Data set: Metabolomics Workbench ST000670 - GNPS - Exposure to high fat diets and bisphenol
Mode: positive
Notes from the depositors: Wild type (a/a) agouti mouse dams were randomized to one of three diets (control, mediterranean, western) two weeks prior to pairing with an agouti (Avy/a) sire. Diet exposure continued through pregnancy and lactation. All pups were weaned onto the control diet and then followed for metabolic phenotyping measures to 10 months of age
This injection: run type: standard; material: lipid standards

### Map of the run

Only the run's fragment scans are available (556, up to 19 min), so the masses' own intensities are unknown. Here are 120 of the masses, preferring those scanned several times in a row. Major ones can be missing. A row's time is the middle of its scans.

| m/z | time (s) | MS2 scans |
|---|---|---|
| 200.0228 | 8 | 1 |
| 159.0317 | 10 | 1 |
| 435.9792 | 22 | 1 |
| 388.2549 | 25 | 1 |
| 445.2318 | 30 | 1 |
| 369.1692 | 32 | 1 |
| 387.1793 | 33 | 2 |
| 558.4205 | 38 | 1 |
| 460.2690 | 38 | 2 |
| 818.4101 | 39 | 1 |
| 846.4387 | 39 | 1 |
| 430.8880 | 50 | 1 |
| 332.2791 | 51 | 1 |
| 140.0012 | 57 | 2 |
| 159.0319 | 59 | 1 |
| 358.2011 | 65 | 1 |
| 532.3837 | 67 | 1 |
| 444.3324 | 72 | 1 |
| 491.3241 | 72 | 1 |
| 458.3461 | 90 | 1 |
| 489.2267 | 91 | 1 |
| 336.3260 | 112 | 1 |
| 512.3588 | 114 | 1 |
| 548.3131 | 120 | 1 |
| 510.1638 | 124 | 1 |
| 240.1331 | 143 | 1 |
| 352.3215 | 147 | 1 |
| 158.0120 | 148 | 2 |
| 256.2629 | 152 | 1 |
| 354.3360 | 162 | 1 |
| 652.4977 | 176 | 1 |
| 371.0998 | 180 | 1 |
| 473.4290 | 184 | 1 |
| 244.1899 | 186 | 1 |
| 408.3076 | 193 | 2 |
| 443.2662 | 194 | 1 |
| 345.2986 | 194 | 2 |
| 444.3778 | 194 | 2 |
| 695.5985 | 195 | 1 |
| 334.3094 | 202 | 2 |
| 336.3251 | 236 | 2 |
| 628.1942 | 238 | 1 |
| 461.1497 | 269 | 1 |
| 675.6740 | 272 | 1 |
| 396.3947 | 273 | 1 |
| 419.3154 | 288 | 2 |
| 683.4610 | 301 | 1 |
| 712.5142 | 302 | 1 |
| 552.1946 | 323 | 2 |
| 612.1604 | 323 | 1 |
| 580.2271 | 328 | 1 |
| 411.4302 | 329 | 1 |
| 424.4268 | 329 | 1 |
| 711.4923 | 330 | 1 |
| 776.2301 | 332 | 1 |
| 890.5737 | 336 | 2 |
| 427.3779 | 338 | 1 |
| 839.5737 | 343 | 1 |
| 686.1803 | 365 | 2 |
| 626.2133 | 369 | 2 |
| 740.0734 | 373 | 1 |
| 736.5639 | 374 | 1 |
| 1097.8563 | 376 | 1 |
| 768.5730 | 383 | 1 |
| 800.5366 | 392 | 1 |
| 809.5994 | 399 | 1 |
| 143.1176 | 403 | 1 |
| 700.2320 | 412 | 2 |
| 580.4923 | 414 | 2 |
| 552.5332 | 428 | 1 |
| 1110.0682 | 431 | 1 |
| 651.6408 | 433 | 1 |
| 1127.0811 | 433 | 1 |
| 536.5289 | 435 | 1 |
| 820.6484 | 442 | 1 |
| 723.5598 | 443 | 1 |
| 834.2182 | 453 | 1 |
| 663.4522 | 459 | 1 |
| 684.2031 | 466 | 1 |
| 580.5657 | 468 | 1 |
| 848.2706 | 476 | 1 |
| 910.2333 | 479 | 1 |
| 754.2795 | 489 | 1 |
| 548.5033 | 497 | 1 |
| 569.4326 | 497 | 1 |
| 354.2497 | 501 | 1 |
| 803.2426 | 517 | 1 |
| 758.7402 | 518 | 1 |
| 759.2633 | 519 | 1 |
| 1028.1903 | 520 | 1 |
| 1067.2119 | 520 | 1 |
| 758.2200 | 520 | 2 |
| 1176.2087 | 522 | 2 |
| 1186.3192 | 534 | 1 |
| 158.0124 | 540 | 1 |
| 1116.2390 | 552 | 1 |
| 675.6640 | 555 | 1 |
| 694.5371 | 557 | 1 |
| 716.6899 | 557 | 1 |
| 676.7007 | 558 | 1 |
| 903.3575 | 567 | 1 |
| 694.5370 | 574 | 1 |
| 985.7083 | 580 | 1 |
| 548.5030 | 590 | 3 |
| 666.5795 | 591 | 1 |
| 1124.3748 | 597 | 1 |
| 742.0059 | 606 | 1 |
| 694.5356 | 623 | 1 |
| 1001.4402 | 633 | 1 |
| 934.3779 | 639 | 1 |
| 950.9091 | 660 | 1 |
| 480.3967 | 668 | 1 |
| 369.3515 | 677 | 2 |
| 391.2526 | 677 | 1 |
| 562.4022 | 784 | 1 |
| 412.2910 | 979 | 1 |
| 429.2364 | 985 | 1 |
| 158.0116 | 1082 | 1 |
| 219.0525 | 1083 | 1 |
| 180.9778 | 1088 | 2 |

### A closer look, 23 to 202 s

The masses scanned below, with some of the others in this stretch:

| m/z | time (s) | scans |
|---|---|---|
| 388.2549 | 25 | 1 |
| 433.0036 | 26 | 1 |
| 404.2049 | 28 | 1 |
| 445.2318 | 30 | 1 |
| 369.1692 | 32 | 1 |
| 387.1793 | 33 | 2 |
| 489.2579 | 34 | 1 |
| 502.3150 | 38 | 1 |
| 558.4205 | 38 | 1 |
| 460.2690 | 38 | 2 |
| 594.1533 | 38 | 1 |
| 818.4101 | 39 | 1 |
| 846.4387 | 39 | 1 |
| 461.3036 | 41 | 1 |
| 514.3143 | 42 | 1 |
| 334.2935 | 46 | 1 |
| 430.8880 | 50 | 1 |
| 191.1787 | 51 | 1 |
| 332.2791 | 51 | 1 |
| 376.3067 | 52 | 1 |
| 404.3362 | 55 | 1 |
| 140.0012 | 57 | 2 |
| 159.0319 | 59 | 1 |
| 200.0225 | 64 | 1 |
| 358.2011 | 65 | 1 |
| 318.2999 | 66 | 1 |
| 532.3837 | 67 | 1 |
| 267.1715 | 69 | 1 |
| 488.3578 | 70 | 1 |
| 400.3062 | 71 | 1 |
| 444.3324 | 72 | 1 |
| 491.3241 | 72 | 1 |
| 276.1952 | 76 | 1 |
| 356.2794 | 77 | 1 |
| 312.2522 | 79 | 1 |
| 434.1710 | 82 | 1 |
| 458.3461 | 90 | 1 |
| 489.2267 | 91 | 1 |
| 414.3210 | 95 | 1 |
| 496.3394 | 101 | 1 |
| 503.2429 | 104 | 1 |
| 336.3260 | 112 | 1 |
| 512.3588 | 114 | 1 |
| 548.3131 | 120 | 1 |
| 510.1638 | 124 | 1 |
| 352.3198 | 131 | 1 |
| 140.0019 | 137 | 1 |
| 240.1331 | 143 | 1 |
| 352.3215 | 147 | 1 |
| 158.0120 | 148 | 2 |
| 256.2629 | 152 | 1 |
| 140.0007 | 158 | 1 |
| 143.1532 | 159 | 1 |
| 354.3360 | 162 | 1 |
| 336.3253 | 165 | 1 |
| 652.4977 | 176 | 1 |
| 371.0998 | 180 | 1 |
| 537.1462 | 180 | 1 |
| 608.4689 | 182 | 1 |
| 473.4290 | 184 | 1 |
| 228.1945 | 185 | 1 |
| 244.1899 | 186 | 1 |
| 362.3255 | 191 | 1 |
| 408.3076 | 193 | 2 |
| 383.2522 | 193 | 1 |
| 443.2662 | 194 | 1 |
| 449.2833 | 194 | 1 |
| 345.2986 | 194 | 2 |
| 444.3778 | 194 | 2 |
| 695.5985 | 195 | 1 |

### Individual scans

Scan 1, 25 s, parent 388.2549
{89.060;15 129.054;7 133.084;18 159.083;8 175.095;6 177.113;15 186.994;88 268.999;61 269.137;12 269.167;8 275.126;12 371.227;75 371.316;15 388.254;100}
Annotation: Ion formula probably C16H38NO9+. This spectrum alone may not be enough to confirm it.

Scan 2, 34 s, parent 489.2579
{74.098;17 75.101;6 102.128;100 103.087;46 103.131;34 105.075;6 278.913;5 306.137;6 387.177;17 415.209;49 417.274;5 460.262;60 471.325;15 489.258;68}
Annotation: Low-mass fragments fit 103.087 C4H11N2O+, 102.128 C6H16N+.

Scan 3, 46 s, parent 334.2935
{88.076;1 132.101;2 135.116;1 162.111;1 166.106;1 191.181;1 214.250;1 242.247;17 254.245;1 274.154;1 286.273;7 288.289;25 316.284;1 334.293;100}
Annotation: Ion formula C18H40NO4+; adduct and structure open. Estimated probability 0.95. Class: Organonitrogen compounds.
Assigned peaks: 88.076 C4H10NO+ | 132.101 C6H14NO2+ | 242.247 C15H32NO+ loss of C3H8O3 | 286.273 C17H36NO2+ loss of CH4O2 | 288.289 C17H38NO2+ loss of CH2O2 | 316.284 C18H38NO3+ loss of H2O | 334.293 C18H40NO4+ (precursor)

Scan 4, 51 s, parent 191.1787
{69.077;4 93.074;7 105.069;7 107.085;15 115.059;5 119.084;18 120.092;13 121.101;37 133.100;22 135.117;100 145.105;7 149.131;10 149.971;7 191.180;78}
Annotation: Ion formula C14H23+; adduct and structure open. This scan alone may not settle the call. Estimated probability 0.98.
Assigned peaks: 105.069 C8H9+ loss of C6H14 | 107.085 C8H11+ loss of C6H12 | 121.101 C9H13+ loss of C5H10 | 135.117 C10H15+ loss of C4H8 | 191.180 C14H23+ (precursor)

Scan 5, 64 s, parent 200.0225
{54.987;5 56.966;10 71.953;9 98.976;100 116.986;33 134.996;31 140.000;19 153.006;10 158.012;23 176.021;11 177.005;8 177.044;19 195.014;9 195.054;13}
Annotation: Likely calcium adduct ion: CaC6H10NO4+. Estimated probability 0.80.

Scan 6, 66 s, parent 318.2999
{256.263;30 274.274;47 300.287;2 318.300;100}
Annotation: Ion formula C18H40NO3+; adduct and structure open. Estimated probability 1.00.
Assigned peaks: 256.263 C16H34NO+ loss of C2H6O2 | 274.274 C16H36NO2+ loss of C2H4O | 318.300 C18H40NO3+ (precursor)

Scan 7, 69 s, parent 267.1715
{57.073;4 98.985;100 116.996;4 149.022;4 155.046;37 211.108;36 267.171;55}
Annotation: Neutral formula C12H27O4P ([M+H]+); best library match Tributyl phosphate, SMILES CCCCOP(=O)(OCCCC)OCCCC. The spectrum does not separate it from Triisobutyl phosphate (CC(C)COP(=O)(OCC(C)C)OCC(C)C). Class: Organic acids and derivatives / Organic phosphoric acids and derivatives.
Assigned peaks: 98.985 H4O4P+ loss of C12H24 | 155.046 C4H12O4P+ loss of C8H16 | 211.108 C8H20O4P+ loss of C4H8 | 267.171 C12H28O4P+ (precursor)

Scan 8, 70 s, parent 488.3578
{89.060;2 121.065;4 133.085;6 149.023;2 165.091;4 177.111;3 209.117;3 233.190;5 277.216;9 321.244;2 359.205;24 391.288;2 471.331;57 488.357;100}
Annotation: Likely CC(C)(C)CC(C)(C)c1ccc(OCCOCCOCCOCCOCCOCCO)cc1 (C26H46O7, [M+NH4]+). Estimated probability 0.78. Class: Benzene and substituted derivatives.
Assigned peaks: 121.065 C8H9O+ | 165.091 C10H13O2+ | 209.117 C12H17O3+ | 233.190 C16H25O+ from *CCOc1ccc(C(C)(C)CC(C)(C)C)cc1 | 359.205 C18H31O7+ from *c1ccc(OCCOCCOCCOCCOCCOCCO)cc1 | 471.331 C26H47O7+ loss of NH3 | 488.357 C26H50NO7+ (precursor)
Candidates for C26H46O7 [M+NH4]+, with the chance of each: CC(C)(C)CC(C)(C)c1ccc(OCCOCCOCCOCCOCCOCCO)cc1 (78%) | not listed (22%)

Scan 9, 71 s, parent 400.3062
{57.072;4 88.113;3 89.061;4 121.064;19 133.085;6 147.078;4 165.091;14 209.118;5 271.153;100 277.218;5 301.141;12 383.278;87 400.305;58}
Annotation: [M+NH4]+ of C22H38O5; best candidate, uncertain: Triton X-45(n=4), CC(C)(C)CC(C)(C)c1ccc(OCCOCCOCCOCCO)cc1. Estimated probability 0.69. Class: Benzene and substituted derivatives.
Assigned peaks: 121.064 C8H9O+ | 165.091 C10H13O2+ | 209.118 C12H17O3+ | 271.153 C14H23O5+ loss of C8H19N | 383.278 C22H39O5+ loss of NH3 | 400.305 C22H42NO5+ (precursor)
Candidates for C22H38O5 [M+NH4]+, with the chance of each: Triton X-45(n=4), CC(C)(C)CC(C)(C)c1ccc(OCCOCCOCCOCCO)cc1 (69%) | CCCCCC(C)(C)c1ccc(OCCOCCOCCOCCO)cc1 (3%) | not listed (28%)

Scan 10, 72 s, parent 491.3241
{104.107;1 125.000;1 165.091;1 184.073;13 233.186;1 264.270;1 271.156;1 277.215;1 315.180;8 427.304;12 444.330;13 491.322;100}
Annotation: Probably SM 19:2;O2, C24H47N2O6P, as [M+H]+.

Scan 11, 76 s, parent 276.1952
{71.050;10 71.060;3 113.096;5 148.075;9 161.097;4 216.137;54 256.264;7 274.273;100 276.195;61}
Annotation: Ion formula probably C17H26NO2+.

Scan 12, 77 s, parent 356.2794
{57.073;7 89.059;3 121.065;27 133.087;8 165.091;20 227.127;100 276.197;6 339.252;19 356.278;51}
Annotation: Ion formula C20H38NO4+; adduct and structure open. Estimated probability 1.00.
Assigned peaks: 121.065 C8H9O+ | 165.091 C10H13O2+ | 227.127 C12H19O4+ loss of C8H19N | 276.197 C17H26NO2+ | 339.252 C20H35O4+ loss of NH3 | 356.278 C20H38NO4+ (precursor)

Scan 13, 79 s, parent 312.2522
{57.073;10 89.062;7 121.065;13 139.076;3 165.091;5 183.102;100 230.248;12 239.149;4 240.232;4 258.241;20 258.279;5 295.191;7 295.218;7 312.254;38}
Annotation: Ion formula C18H34NO3+; adduct and structure open. Estimated probability 1.00. Class: Benzene and substituted derivatives.
Assigned peaks: 121.065 C8H9O+ | 165.091 C10H13O2+ | 183.102 C10H15O3+ loss of C8H19N | 230.248 C14H32NO+ loss of C4H2O2 | 240.232 C15H30NO+ loss of C3H4O2 | 258.241 C15H32NO2+ loss of C3H2O | 312.254 C18H34NO3+ (precursor)

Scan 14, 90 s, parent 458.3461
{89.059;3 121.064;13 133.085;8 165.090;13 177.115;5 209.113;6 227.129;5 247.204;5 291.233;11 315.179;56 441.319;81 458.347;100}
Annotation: Ion C25H48NO6+, likely [M+NH4]+ of C25H44O6; structure open. Estimated probability 0.99. Class: Benzene and substituted derivatives.
Assigned peaks: 121.064 C8H9O+ | 227.129 C12H19O4+ | 247.204 C17H27O+ | 315.179 C16H27O6+ loss of C9H21N | 441.319 C25H45O6+ loss of NH3 | 458.347 C25H48NO6+ (precursor)
Candidates for C25H44O6 [M+NH4]+, with the chance of each: CCCCCCC(C)(C)c1ccc(OCCOCCOCCOCCOCCO)cc1 (50%) | CCCCCCCCCc1ccc(OCCOCCOCCOCCOCCO)cc1 (6%) | CCC(C)CCC(CC)c1ccc(OCCOCCOCCOCCOCCO)cc1 (4%) | CCCCCC(C)(CC)c1ccc(OCCOCCOCCOCCOCCO)cc1 (4%) | not listed (36%)

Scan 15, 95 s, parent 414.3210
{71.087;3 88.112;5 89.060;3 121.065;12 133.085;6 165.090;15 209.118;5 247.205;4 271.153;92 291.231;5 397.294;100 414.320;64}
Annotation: Ion formula C23H44NO5+; adduct and structure open. Estimated probability 1.00.
Assigned peaks: 121.065 C8H9O+ | 165.090 C10H13O2+ | 209.118 C12H17O3+ | 271.153 C14H23O5+ loss of C9H21N | 397.294 C23H41O5+ loss of NH3 | 414.320 C23H44NO5+ (precursor)

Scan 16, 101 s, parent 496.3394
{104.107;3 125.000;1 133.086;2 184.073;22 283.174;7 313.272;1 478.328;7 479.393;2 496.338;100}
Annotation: LPC 16:0, C24H50NO7P, [M+H]+; lysophosphatidylcholine by its class-specific fragments.
Assigned peaks: 104.107 C5H14NO+ | 125.000 C2H6O4P+ | 184.073 C5H15NO4P+ | 313.272 C19H37O3+ loss of C5H14NO4P | 478.328 C24H49NO6P+ loss of H2O | 496.338 C24H51NO7P+ (precursor)

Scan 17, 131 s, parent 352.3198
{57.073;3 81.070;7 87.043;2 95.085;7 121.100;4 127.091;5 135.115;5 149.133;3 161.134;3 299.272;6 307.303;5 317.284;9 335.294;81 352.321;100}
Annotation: Ion formula C22H42NO2+; adduct and structure open. Estimated probability 0.99.
Assigned peaks: 81.070 C6H9+ | 95.085 C7H11+ | 299.272 C22H35+ loss of 2 H2O + NH3 | 317.284 C22H37O+ loss of H2O + NH3 | 335.294 C22H39O2+ loss of NH3 | 352.321 C22H42NO2+ (precursor)

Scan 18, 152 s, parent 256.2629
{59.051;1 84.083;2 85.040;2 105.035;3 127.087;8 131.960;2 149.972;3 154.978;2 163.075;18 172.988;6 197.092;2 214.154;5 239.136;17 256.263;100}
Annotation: Ion formula probably C16H34NO+.

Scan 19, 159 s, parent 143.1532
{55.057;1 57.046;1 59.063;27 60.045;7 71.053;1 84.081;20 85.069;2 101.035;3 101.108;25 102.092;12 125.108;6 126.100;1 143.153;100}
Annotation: Ion C8H19N2+, likely [M+H]+ of C8H18N2; structure open.

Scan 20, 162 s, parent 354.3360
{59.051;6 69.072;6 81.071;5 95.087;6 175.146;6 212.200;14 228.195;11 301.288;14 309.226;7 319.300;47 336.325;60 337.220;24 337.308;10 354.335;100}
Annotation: Ion formula C22H44NO2+; adduct and structure open. Estimated probability 1.00.
Assigned peaks: 81.071 C6H9+ | 212.200 C13H26NO+ loss of C9H18O | 228.195 C13H26NO2+ loss of C9H18 | 301.288 C22H37+ loss of 2 H2O + NH3 | 319.300 C22H39O+ loss of H2O + NH3 | 336.325 C22H42NO+ loss of H2O | 337.308 C22H41O2+ loss of NH3 | 354.335 C22H44NO2+ (precursor)

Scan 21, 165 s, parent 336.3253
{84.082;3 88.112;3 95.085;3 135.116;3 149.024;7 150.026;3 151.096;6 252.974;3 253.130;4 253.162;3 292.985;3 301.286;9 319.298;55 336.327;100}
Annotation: Ion formula C22H42NO+; adduct and structure open. Estimated probability 0.94.
Assigned peaks: 88.112 C5H14N+ | 95.085 C7H11+ | 135.116 C10H15+ | 319.298 C22H39O+ loss of NH3 | 336.327 C22H42NO+ (precursor)

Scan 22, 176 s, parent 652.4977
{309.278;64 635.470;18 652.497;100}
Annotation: Ion C34H70NO10+, likely [M+NH4]+ of C34H66O10; structure open. Estimated probability 0.99.
Assigned peaks: 309.278 C20H37O2+ | 635.470 C34H67O10+ loss of NH3 | 652.497 C34H70NO10+ (precursor)
Candidates for C34H66O10 [M+NH4]+, with the chance of each: CCCCCCCCC=CCCCCCCCC(=O)OCCOCCOCCOCCOCCOCCOCCOCCO (46%) | not listed (54%)

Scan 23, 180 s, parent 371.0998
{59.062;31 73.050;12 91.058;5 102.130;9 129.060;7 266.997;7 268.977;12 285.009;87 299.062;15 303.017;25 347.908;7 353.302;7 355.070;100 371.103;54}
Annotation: Reads as siloxane background ion. Estimated probability 0.95.

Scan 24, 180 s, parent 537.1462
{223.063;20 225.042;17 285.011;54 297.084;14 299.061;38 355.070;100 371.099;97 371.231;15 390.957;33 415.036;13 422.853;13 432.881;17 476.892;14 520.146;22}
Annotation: Reads as siloxane background ion. Estimated probability 0.57.

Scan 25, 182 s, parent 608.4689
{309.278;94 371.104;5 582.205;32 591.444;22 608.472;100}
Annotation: Ion C32H66NO9+, likely [M+NH4]+ of C32H62O9; structure open. Estimated probability 0.97. Class: Fatty Acyls.
Assigned peaks: 309.278 C20H37O2+ | 591.444 C32H63O9+ loss of NH3 | 608.472 C32H66NO9+ (precursor)
Candidates for C32H62O9 [M+NH4]+, with the chance of each: CCCCCCCCC=CCCCCCCCC(=O)OCCOCCOCCOCCOCCOCCOCCO (in silico) (16%) | not listed (84%)

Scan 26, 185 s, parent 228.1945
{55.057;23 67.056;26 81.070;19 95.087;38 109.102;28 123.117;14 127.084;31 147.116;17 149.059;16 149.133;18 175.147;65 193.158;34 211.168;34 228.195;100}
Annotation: Ion formula C13H26NO2+; adduct and structure open. Estimated probability 1.00. Class: Fatty Acyls.
Assigned peaks: 81.070 C6H9+ loss of C7H17NO2 | 109.102 C8H13+ loss of C5H13NO2 | 123.117 C9H15+ loss of C4H11NO2 | 147.116 C11H15+ | 149.133 C11H17+ | 175.147 C13H19+ loss of 2 H2O + NH3 | 193.158 C13H21O+ loss of H2O + NH3 | 211.168 C13H23O2+ loss of NH3 | 228.195 C13H26NO2+ (precursor)

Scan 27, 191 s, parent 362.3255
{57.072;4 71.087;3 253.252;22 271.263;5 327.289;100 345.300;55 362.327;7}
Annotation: Probably MG 17:0, C20H40O4, as [M+NH4]+. Estimated probability 0.83.
Assigned peaks: 253.252 C17H33O+ | 271.263 C17H35O2+ loss of C3H9NO2 | 327.289 C20H39O3+ loss of H2O + NH3 | 345.300 C20H41O4+ loss of NH3 | 362.327 C20H44NO4+ (precursor)

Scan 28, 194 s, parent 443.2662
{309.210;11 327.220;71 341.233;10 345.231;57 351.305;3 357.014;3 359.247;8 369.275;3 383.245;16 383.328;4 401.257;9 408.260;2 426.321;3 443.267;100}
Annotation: Ion formula probably C25H41NaO3P+. Possibly formed in the source. Estimated probability 0.88.

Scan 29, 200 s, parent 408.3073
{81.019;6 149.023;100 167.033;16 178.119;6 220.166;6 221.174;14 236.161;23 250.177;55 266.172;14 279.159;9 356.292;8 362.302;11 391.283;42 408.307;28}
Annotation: Ion C24H42NO4+, likely [M+NH4]+ of C24H38O4; structure open. Estimated probability 0.84. Class: Benzene and substituted derivatives.
Assigned peaks: 149.023 C8H5O3+ | 167.033 C8H7O4+ | 221.174 C11H25O4+ loss of C13H17N | 279.159 C16H23O4+ loss of C8H19N | 391.283 C24H39O4+ loss of NH3 | 408.307 C24H42NO4+ (precursor)

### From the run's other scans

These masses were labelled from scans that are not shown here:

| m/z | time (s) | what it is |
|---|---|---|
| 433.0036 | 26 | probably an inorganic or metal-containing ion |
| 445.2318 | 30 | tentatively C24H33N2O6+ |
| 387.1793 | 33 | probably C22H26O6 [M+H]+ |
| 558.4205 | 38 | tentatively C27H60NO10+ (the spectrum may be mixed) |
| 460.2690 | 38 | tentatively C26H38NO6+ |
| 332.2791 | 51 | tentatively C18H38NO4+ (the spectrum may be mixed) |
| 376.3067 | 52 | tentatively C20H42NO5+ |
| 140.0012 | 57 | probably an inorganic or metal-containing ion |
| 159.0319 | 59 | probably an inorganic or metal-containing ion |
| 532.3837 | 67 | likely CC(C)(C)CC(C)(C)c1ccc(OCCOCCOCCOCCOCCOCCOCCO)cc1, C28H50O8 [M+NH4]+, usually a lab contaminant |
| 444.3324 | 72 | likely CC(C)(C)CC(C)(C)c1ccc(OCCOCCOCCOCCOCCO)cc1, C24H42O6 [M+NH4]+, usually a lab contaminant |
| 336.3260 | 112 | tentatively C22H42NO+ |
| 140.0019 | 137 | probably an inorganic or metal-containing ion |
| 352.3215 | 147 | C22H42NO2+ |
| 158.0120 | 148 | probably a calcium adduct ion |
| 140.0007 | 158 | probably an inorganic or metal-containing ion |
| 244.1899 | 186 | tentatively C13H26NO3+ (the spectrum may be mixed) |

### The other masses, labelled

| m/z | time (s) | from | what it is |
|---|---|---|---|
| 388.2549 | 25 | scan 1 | tentatively C16H38NO9+ |
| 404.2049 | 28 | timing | probably [M+NH4]+ of the molecule that gives 387.1793 (C22H26O6) |
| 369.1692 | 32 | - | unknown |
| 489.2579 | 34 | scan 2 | unknown |
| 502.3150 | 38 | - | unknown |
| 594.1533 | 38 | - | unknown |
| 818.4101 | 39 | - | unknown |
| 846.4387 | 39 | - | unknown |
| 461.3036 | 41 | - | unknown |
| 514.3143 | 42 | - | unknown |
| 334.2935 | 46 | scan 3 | C18H40NO4+ |
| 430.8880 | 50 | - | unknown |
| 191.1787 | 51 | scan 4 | probably C14H23+ |
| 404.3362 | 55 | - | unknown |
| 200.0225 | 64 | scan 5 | probably a calcium adduct ion |
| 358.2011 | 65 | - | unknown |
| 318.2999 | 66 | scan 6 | C18H40NO3+ |
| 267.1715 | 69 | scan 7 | putatively Tributyl phosphate or an isomer, C12H27O4P [M+H]+, usually a lab contaminant |
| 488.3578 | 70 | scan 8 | likely CC(C)(C)CC(C)(C)c1ccc(OCCOCCOCCOCCOCCOCCO)cc1, C26H46O7 [M+NH4]+, usually a lab contaminant |
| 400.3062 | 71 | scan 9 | tentatively Triton X-45(n=4), C22H38O5 [M+NH4]+, usually a lab contaminant |
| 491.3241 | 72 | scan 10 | likely SM 19:2;O2, C24H47N2O6P [M+H]+ |
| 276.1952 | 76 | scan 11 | tentatively C17H26NO2+ |
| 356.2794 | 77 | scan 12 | C20H38NO4+, in a PEG-type series, so probably a contaminant |
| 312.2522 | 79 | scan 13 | C18H34NO3+, in a PEG-type series, so probably a contaminant |
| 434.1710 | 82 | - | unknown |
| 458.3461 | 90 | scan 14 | probably C25H44O6 [M+NH4]+ |
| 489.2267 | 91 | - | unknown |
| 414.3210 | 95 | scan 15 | C23H44NO5+ |
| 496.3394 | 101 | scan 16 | LPC 16:0, C24H50NO7P [M+H]+ |
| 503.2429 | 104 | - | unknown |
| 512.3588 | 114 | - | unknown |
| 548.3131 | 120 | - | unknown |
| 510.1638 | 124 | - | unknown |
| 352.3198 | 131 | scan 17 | C22H42NO2+ |
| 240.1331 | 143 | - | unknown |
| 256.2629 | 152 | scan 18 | tentatively C16H34NO+ |
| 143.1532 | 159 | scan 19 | probably C8H18N2 [M+H]+ |
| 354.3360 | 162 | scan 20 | C22H44NO2+ |
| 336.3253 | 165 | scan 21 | C22H42NO+ |
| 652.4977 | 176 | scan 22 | probably C34H66O10 [M+NH4]+ |
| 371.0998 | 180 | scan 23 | probably a siloxane background ion |
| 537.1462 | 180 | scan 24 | probably a siloxane background ion |
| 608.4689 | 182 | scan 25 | probably C32H62O9 [M+NH4]+ |
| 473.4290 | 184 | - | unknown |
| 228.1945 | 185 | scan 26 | C13H26NO2+ |
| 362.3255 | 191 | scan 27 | likely MG 17:0, C20H40O4 [M+NH4]+ |
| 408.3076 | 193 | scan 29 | probably C24H38O4 [M+NH4]+ |
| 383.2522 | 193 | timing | probably [M+K]+ of the molecule that gives 362.3255 (likely MG 17:0) |
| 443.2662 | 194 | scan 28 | tentatively C25H41NaO3P+ |
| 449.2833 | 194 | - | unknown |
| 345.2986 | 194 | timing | probably [M+H]+ of the molecule that gives 362.3255 (likely MG 17:0) |
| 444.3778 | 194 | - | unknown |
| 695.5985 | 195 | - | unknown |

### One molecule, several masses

- At 33 s, 2 masses probably come from one molecule, C22H26O6: 387.1793 [M+H]+ and 404.2049 [M+NH4]+.
- At 191 s, 3 masses probably come from one molecule, likely MG 17:0 (C20H40O4): 362.3255 [M+NH4]+, 345.2986 [M+H]+ and 383.2522 [M+K]+.